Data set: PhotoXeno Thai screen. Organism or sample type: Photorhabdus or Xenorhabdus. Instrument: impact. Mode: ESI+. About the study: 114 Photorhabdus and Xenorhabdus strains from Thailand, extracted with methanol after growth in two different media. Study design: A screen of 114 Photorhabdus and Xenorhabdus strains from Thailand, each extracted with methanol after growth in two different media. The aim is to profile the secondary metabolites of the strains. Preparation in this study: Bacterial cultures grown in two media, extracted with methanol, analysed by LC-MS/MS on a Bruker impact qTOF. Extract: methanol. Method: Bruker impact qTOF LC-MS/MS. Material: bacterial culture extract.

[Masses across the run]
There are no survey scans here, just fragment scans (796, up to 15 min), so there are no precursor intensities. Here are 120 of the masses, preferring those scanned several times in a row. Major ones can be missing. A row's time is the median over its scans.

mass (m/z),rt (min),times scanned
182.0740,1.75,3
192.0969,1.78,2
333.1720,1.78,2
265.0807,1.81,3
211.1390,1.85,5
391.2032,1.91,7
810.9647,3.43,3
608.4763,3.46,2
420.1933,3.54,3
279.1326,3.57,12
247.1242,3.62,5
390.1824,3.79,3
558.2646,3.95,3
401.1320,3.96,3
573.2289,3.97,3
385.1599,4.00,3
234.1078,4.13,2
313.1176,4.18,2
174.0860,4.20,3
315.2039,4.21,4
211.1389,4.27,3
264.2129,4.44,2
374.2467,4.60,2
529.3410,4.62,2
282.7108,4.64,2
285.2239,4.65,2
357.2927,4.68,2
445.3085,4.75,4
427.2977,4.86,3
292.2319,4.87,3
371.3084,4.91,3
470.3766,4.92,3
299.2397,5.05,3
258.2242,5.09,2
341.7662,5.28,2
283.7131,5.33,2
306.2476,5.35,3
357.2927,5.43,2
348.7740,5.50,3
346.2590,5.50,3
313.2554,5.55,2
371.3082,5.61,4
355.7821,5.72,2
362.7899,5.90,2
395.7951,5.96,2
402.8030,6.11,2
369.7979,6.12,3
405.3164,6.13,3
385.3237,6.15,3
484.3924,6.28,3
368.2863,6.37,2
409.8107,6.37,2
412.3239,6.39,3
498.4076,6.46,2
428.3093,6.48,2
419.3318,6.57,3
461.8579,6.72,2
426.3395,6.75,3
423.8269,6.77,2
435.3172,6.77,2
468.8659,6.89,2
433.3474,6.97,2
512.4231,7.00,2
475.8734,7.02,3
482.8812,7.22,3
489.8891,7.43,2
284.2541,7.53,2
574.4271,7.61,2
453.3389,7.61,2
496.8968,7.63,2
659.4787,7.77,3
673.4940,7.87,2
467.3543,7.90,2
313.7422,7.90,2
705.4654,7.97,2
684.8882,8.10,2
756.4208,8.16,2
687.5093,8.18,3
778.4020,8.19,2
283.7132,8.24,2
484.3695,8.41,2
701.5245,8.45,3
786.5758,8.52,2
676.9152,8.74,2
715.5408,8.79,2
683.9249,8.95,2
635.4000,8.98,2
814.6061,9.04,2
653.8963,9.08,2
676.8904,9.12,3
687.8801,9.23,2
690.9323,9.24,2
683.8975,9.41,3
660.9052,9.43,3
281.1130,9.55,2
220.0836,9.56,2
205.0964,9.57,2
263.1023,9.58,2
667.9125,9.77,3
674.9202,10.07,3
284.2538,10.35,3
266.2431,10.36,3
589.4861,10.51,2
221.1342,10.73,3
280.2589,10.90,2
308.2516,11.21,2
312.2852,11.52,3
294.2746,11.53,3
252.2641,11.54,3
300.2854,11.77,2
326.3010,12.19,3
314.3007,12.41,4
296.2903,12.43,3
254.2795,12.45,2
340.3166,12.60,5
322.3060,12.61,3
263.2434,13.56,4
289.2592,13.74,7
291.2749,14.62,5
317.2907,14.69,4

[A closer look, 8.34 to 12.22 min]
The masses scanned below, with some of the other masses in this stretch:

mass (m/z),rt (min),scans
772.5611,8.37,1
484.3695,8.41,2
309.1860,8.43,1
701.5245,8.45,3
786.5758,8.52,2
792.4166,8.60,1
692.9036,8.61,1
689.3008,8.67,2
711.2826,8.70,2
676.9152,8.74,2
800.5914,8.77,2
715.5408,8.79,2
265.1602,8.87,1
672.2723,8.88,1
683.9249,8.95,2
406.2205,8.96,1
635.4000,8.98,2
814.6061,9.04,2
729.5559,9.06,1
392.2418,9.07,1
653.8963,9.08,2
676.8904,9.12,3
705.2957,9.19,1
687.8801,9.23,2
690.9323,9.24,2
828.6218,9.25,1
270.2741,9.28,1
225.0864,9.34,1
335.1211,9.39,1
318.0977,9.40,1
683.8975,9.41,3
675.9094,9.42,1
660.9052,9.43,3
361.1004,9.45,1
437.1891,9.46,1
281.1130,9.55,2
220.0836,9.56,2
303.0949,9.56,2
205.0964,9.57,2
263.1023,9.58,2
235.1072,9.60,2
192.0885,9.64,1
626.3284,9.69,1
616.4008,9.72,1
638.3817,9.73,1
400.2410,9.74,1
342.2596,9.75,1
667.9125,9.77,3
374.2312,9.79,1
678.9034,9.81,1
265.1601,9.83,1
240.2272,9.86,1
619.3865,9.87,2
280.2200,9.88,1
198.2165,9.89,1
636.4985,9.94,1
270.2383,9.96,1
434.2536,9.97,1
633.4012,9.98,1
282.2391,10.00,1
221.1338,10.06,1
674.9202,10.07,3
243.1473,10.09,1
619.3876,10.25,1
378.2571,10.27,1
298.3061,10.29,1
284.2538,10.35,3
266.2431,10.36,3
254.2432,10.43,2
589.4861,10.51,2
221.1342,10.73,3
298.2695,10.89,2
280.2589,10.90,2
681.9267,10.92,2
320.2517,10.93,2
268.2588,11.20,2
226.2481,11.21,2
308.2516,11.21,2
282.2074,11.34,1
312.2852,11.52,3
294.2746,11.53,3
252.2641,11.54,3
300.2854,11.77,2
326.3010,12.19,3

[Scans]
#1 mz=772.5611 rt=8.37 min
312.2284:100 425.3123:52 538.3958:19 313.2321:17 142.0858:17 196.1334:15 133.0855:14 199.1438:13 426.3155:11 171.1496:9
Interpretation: Ion formula probably C42H74N7O6+.
Fragment ions: 142.0858 = C7H12NO2+; 171.1496 = C9H19N2O+; 196.1334 = C11H18NO2+; 199.1438 = C10H19N2O2+

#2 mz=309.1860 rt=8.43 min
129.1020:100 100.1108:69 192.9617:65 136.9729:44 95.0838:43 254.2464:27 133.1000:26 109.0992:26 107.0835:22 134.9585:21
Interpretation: Fragments with one fitting formula: 100.1108 C6H14N+. No confident formula. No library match.

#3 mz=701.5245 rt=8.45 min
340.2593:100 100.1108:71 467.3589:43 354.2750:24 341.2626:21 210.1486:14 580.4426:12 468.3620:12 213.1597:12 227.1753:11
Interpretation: [M+H]+ of C39H68N6O5; probably Rhabdopeptide 700.5, CNC(C(=O)N(C)C(CC(C)C)C(=O)N(C)C(C(=O)N(C)C(C(=O)N(C)C(C(=O)NCCc1ccccc1)C(C)C)C(C)C)C(C)C)C(C)C or a near isomer. Likely class: Carboxylic acids and derivatives.
Fragment ions: 100.1108 = C6H14N+; 210.1486 = C12H20NO2+; 213.1597 = C11H21N2O2+; 227.1753 = C12H23N2O2+

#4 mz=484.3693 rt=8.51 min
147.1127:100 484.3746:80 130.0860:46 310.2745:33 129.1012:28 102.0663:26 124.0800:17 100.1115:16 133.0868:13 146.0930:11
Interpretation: C26H50N3O5+; most likely C26H49N3O5 as [M+H]+. No structure assigned.
Fragment ions: 100.1115 = C6H14N+; 102.0663 = C3H8N3O+; 130.0860 = C6H12NO2+; 147.1127 = C6H15N2O2+; 310.2745 = C19H36NO2+; 484.3746 = C26H50N3O5+ precursor

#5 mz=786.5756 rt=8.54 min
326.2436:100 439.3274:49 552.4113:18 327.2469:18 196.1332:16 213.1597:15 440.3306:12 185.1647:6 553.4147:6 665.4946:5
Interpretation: Tentatively CNC(C(=O)NC(C(=O)N(C)C(C(=O)N(C)C(C(=O)N(C)C(C(=O)N(C)C(C(=O)NCCc1ccccc1)C(C)C)C(C)C)C(C)C)C(C)C)C(C)C)C(C)C or a related isomer (C43H75N7O6, [M+H]+).
Fragment ions: 185.1647 = C10H21N2O+; 196.1332 = C11H18NO2+; 213.1597 = C11H21N2O2+
Possible structures for C43H75N7O6 [M+H]+ (probability): CNC(C(=O)NC(C(=O)N(C)C(C(=O)N(C)C(C(=O)N(C)C(C(=O)N(C)C(C(=O)NCCc1ccccc1)C(C)C)C(C)C)C(C)C)C(C)C)C(C)C)C(C)C: 33%; CC(C)C(N)C(=O)N(C)C(C(=O)N(C)C(C(=O)N(C)C(C(=O)N(C)C(C(=O)N(C)C(C(=O)NCCc1ccccc1)C(C)C)C(C)C)C(C)C)C(C)C)C(C)C (in silico): 4%; other: 63%

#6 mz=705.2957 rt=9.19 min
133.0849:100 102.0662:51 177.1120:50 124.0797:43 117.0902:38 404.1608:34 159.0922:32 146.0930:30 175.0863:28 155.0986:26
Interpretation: C39H41N6O7+; most likely C39H40N6O7 as [M+H]+. No structure assigned. A better scan would help confirm this.
Fragment ions: 102.0662 = C3H8N3O+; 117.0902 = C6H13O2+; 159.0922 = C10H11N2+; 175.0863 = C10H11N2O+
Possible structures for C39H40N6O7 [M+H]+ (probability): CC1OC(=O)C2CCCN2C(=O)C(Cc2c[nH]c3ccccc23)NC(=O)C(Cc2c[nH]c3cccc(O)c23)NC(=O)C1NC(=O)Cc1ccccc1 (in silico): 13%; other: 87%

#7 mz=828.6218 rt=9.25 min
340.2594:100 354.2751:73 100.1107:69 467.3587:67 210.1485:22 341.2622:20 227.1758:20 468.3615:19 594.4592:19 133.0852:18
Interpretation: Ion formula probably C46H82N7O6+.
Fragment ions: 100.1107 = C6H14N+; 210.1485 = C12H20NO2+

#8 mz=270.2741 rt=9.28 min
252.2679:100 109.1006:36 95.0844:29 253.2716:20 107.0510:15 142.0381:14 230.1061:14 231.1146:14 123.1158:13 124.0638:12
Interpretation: Ion formula probably C17H36NO+. A better scan would help confirm this.
Fragment ions: 95.0844 = C7H11+; 109.1006 = C8H13+; 123.1158 = C9H15+; 252.2679 = C17H34N+

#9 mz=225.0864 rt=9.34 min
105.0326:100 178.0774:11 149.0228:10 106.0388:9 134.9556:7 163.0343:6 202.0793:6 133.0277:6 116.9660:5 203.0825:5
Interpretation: Candidate ion formulas, none certain: C10H13N2O4+, score 0.20. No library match.

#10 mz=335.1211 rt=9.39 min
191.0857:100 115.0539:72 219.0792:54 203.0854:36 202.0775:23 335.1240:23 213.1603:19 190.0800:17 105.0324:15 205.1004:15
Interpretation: Probably not a sample metabolite as such: calcium adduct ion, CaC12H25NO7+.

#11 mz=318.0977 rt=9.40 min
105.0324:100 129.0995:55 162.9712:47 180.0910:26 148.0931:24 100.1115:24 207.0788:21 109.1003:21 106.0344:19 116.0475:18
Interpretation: Fragments with one fitting formula: 100.1115 C6H14N+. No confident formula. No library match.

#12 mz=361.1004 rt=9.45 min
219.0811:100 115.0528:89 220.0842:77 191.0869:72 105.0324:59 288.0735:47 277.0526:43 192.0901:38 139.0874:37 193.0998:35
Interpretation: C20H18NaO5+; most likely C20H18O5 as [M+Na]+. No structure assigned. This ion alone may not settle the call.
Fragment ions: 219.0811 = C16H11O+

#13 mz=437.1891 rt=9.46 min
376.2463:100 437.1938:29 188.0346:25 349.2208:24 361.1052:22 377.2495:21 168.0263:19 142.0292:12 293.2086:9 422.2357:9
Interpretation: Ion formula probably C24H30NaO6+. A better scan would help confirm this. Some main peaks are unassigned, so the spectrum may be mixed.

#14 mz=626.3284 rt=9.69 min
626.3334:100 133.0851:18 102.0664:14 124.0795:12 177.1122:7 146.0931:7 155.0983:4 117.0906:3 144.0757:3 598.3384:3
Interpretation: Losses from the precursor: CO to 598.3384. No confident formula. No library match.

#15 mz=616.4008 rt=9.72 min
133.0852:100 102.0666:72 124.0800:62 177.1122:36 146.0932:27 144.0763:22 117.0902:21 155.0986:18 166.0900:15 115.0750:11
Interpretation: Ion formula probably C33H54N5O6+. A better scan would help confirm this.
Fragment ions: 102.0666 = C3H8N3O+; 115.0750 = C6H11O2+; 117.0902 = C6H13O2+; 144.0763 = C5H10N3O2+
Possible structures for C33H53N5O6 [M+H]+ (probability): CC(C)CC1NC(=O)C(Cc2ccc(O)cc2)NC(=O)C(CC(C)C)NC(=O)C(CC(C)C)NC(=O)C(CC(C)C)NC1=O: 12%; other: 88%

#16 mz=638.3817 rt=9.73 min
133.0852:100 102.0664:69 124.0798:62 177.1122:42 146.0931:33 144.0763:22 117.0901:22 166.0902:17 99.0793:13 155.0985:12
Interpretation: Ion formula probably C33H53N5NaO6+. This ion alone may not settle the call.
Fragment ions: 99.0793 = C6H11O+; 102.0664 = C3H8N3O+; 117.0901 = C6H13O2+

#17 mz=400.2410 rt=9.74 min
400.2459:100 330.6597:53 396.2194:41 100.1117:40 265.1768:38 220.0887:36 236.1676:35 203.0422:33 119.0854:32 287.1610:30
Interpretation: Ion formula probably C22H35NNaO4+. This ion alone may not settle the call.

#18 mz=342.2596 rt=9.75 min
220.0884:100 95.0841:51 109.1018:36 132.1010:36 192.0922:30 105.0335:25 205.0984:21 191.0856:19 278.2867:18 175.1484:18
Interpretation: Ion formula probably C19H36NO4+. A better scan would help confirm this.

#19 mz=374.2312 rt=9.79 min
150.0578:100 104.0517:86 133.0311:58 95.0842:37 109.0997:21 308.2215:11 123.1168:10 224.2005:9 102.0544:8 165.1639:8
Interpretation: Ion formula probably C19H36NO4S+.
Fragment ions: 95.0842 = C7H11+; 102.0544 = C4H8NO2+; 104.0517 = C4H10NS+; 109.0997 = C8H13+; 123.1168 = C9H15+; 133.0311 = C5H9O2S+; 150.0578 = C5H12NO2S+; 165.1639 = C12H21+; 224.2005 = C14H26NO+

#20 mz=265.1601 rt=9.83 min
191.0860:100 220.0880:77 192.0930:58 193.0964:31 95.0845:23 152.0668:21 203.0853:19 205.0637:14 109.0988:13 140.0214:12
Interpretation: Candidate ion formulas, none certain: C19H21O+, score 0.36. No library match.

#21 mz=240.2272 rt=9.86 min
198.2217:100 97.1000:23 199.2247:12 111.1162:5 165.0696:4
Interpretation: C15H30NO+; most likely C15H29NO as [M+H]+. No structure assigned.
Fragment ions: 97.1000 = C7H13+; 111.1162 = C8H15+; 198.2217 = C13H28N+

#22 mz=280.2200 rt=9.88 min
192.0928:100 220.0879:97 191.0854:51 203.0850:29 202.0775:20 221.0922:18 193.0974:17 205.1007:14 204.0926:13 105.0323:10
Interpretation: Ion formula probably C15H31NNaO2+. This ion alone may not settle the call. Some main peaks are unassigned, so the spectrum may be mixed.

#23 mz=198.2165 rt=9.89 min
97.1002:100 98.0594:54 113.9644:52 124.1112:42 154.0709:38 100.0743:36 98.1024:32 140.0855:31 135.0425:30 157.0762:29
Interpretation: No confident formula. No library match.

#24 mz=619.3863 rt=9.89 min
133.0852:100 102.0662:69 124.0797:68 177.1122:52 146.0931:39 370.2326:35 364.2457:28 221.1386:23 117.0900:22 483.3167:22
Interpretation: Ion formula probably C28H59O14+.
Fragment ions: 117.0900 = C6H13O2+; 133.0852 = C6H13O3+; 177.1122 = C8H17O4+; 221.1386 = C10H21O5+; 483.3167 = C23H47O10+

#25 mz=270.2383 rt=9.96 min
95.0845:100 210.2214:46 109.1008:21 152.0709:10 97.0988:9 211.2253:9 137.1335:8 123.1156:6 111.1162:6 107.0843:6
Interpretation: Ion formula probably C16H32NO2+. A better scan would help confirm this.
Fragment ions: 95.0845 = C7H11+; 97.0988 = C7H13+; 107.0843 = C8H11+; 109.1008 = C8H13+; 111.1162 = C8H15+; 123.1156 = C9H15+; 137.1335 = C10H17+; 210.2214 = C14H28N+

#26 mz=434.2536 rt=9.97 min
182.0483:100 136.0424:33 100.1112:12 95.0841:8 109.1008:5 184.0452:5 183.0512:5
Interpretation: Fragments with one fitting formula: 100.1112 C6H14N+. Candidate ion formulas, none certain: C21H40NO6S+, score 0.42. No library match.

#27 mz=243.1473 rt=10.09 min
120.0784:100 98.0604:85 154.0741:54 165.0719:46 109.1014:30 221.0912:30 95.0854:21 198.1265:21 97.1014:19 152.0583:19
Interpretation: Losses from the precursor: CH3NO to 198.1265. Fragments with one fitting formula: 109.1014 C8H13+, 97.1014 C7H13+. No confident formula. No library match.

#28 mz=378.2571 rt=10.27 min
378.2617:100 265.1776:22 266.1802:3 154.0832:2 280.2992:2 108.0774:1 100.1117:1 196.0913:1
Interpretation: Ion formula probably C20H37NNaO4+. This ion alone may not settle the call.
Fragment ions: 100.1117 = C6H14N+; 108.0774 = C5H11NNa+; 154.0832 = C6H13NNaO2+; 196.0913 = C8H15NNaO3+; 378.2617 = C20H37NNaO4+ precursor

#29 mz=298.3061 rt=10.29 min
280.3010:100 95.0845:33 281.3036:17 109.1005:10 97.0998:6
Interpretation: Ion formula probably C19H40NO+. A better scan would help confirm this.
Fragment ions: 95.0845 = C7H11+; 97.0998 = C7H13+; 109.1005 = C8H13+; 280.3010 = C19H38N+

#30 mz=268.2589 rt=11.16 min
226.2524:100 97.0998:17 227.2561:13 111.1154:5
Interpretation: Ion formula C17H34NO+; adduct and structure open.
Fragment ions: 97.0998 = C7H13+; 111.1154 = C8H15+; 226.2524 = C15H32N+
Possible structures for C17H33NO [M+H]+ (probability): CCCCC=CCCCCCCCCCNC(C)=O (in silico): 17%; other: 83%

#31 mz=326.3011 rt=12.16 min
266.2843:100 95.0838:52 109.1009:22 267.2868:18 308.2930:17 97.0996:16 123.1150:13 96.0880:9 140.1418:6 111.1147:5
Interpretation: Ion formula probably C20H40NO2+.
Fragment ions: 95.0838 = C7H11+; 97.0996 = C7H13+; 109.1009 = C8H13+; 111.1147 = C8H15+; 123.1150 = C9H15+; 140.1418 = C9H18N+; 266.2843 = C18H36N+; 308.2930 = C20H38NO+

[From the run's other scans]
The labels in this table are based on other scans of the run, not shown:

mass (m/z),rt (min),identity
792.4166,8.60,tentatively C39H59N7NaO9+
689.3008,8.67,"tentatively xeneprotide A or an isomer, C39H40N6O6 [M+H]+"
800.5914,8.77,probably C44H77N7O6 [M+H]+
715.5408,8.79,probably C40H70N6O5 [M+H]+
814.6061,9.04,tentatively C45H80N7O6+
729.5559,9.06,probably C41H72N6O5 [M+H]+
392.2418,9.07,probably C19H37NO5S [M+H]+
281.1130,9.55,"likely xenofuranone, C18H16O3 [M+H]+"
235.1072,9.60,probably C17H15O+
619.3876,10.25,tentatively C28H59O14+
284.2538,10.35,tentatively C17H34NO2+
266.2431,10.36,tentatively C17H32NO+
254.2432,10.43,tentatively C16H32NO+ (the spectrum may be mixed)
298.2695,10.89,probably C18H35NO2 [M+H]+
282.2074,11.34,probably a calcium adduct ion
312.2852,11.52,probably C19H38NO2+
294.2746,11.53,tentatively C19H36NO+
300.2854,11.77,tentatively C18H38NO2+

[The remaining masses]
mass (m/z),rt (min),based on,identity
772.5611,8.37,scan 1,tentatively C42H74N7O6+
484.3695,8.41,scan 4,probably C26H49N3O5 [M+H]+
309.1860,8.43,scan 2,unlabelled
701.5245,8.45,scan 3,"likely Rhabdopeptide 700.5 or an isomer, C39H68N6O5 [M+H]+"
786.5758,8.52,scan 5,"tentatively CNC(C(=O)NC(C(=O)N(C)C(C(=O)N(C)C(C(=O)N(C)C(C(=O)N(C)C(C(=O)NCCc1ccccc1)C(C)C)C(C)C)C(C)C)C(C)C)C(C)C)C(C)C or an isomer, C43H75N7O6 [M+H]+"
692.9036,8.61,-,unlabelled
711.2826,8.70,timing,probably [M+Na]+ of the molecule that gives 689.3008 (tentatively xeneprotide A or an isomer)
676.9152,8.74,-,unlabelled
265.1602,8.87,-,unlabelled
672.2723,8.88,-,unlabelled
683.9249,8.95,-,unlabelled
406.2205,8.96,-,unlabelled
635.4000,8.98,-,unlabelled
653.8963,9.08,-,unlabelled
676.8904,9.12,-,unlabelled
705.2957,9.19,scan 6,probably C39H40N6O7 [M+H]+
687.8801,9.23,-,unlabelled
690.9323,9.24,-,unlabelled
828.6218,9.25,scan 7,tentatively C46H82N7O6+
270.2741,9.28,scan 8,tentatively C17H36NO+
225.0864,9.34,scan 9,unlabelled
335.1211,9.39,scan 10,probably a calcium adduct ion
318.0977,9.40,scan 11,unlabelled
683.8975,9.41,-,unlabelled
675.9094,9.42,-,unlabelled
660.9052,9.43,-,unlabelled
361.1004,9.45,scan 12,probably C20H18O5 [M+Na]+
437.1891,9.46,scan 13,tentatively C24H30NaO6+ (the spectrum may be mixed)
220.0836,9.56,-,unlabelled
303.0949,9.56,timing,probably [M+Na]+ of the molecule that gives 281.1130 (likely xenofuranone)
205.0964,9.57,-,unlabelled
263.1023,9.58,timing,probably [M+H-H2O]+ of the molecule that gives 281.1130 (likely xenofuranone)
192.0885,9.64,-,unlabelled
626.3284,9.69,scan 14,unlabelled
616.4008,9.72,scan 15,tentatively C33H54N5O6+
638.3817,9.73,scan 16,tentatively C33H53N5NaO6+
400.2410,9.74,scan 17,tentatively C22H35NNaO4+
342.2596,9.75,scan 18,tentatively C19H36NO4+
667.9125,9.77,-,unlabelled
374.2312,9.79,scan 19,tentatively C19H36NO4S+
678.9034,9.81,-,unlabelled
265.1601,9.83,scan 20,unlabelled
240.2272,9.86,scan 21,probably C15H29NO [M+H]+
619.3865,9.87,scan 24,tentatively C28H59O14+
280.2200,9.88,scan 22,tentatively C15H31NNaO2+ (the spectrum may be mixed)
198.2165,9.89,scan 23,unlabelled
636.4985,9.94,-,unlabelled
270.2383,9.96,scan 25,tentatively C16H32NO2+
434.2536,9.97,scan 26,unlabelled
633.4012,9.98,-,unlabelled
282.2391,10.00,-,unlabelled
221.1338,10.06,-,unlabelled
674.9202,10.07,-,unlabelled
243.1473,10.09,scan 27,unlabelled
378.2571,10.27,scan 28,tentatively C20H37NNaO4+
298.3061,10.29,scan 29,tentatively C19H40NO+
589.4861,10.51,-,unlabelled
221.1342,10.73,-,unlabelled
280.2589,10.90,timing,probably [M+H-H2O]+ of the molecule that gives 298.2695 (C18H35NO2)
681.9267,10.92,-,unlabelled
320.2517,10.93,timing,probably [M+Na]+ of the molecule that gives 298.2695 (C18H35NO2)
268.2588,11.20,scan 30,C17H34NO+
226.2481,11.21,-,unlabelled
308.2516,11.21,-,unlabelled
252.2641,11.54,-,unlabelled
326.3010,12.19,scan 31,tentatively C20H40NO2+

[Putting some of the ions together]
- At 8.67 min, 2 masses probably come from one molecule, tentatively xeneprotide A or an isomer (C39H40N6O6): 689.3008 [M+H]+ and 711.2826 [M+Na]+.
- At 9.55 min, 3 masses probably come from one molecule, likely xenofuranone (C18H16O3): 281.1130 [M+H]+, 303.0949 [M+Na]+ and 263.1023 [M+H-H2O]+.
- At 10.89 min, 3 masses probably come from one molecule, C18H35NO2: 298.2695 [M+H]+, 320.2517 [M+Na]+ and 280.2589 [M+H-H2O]+.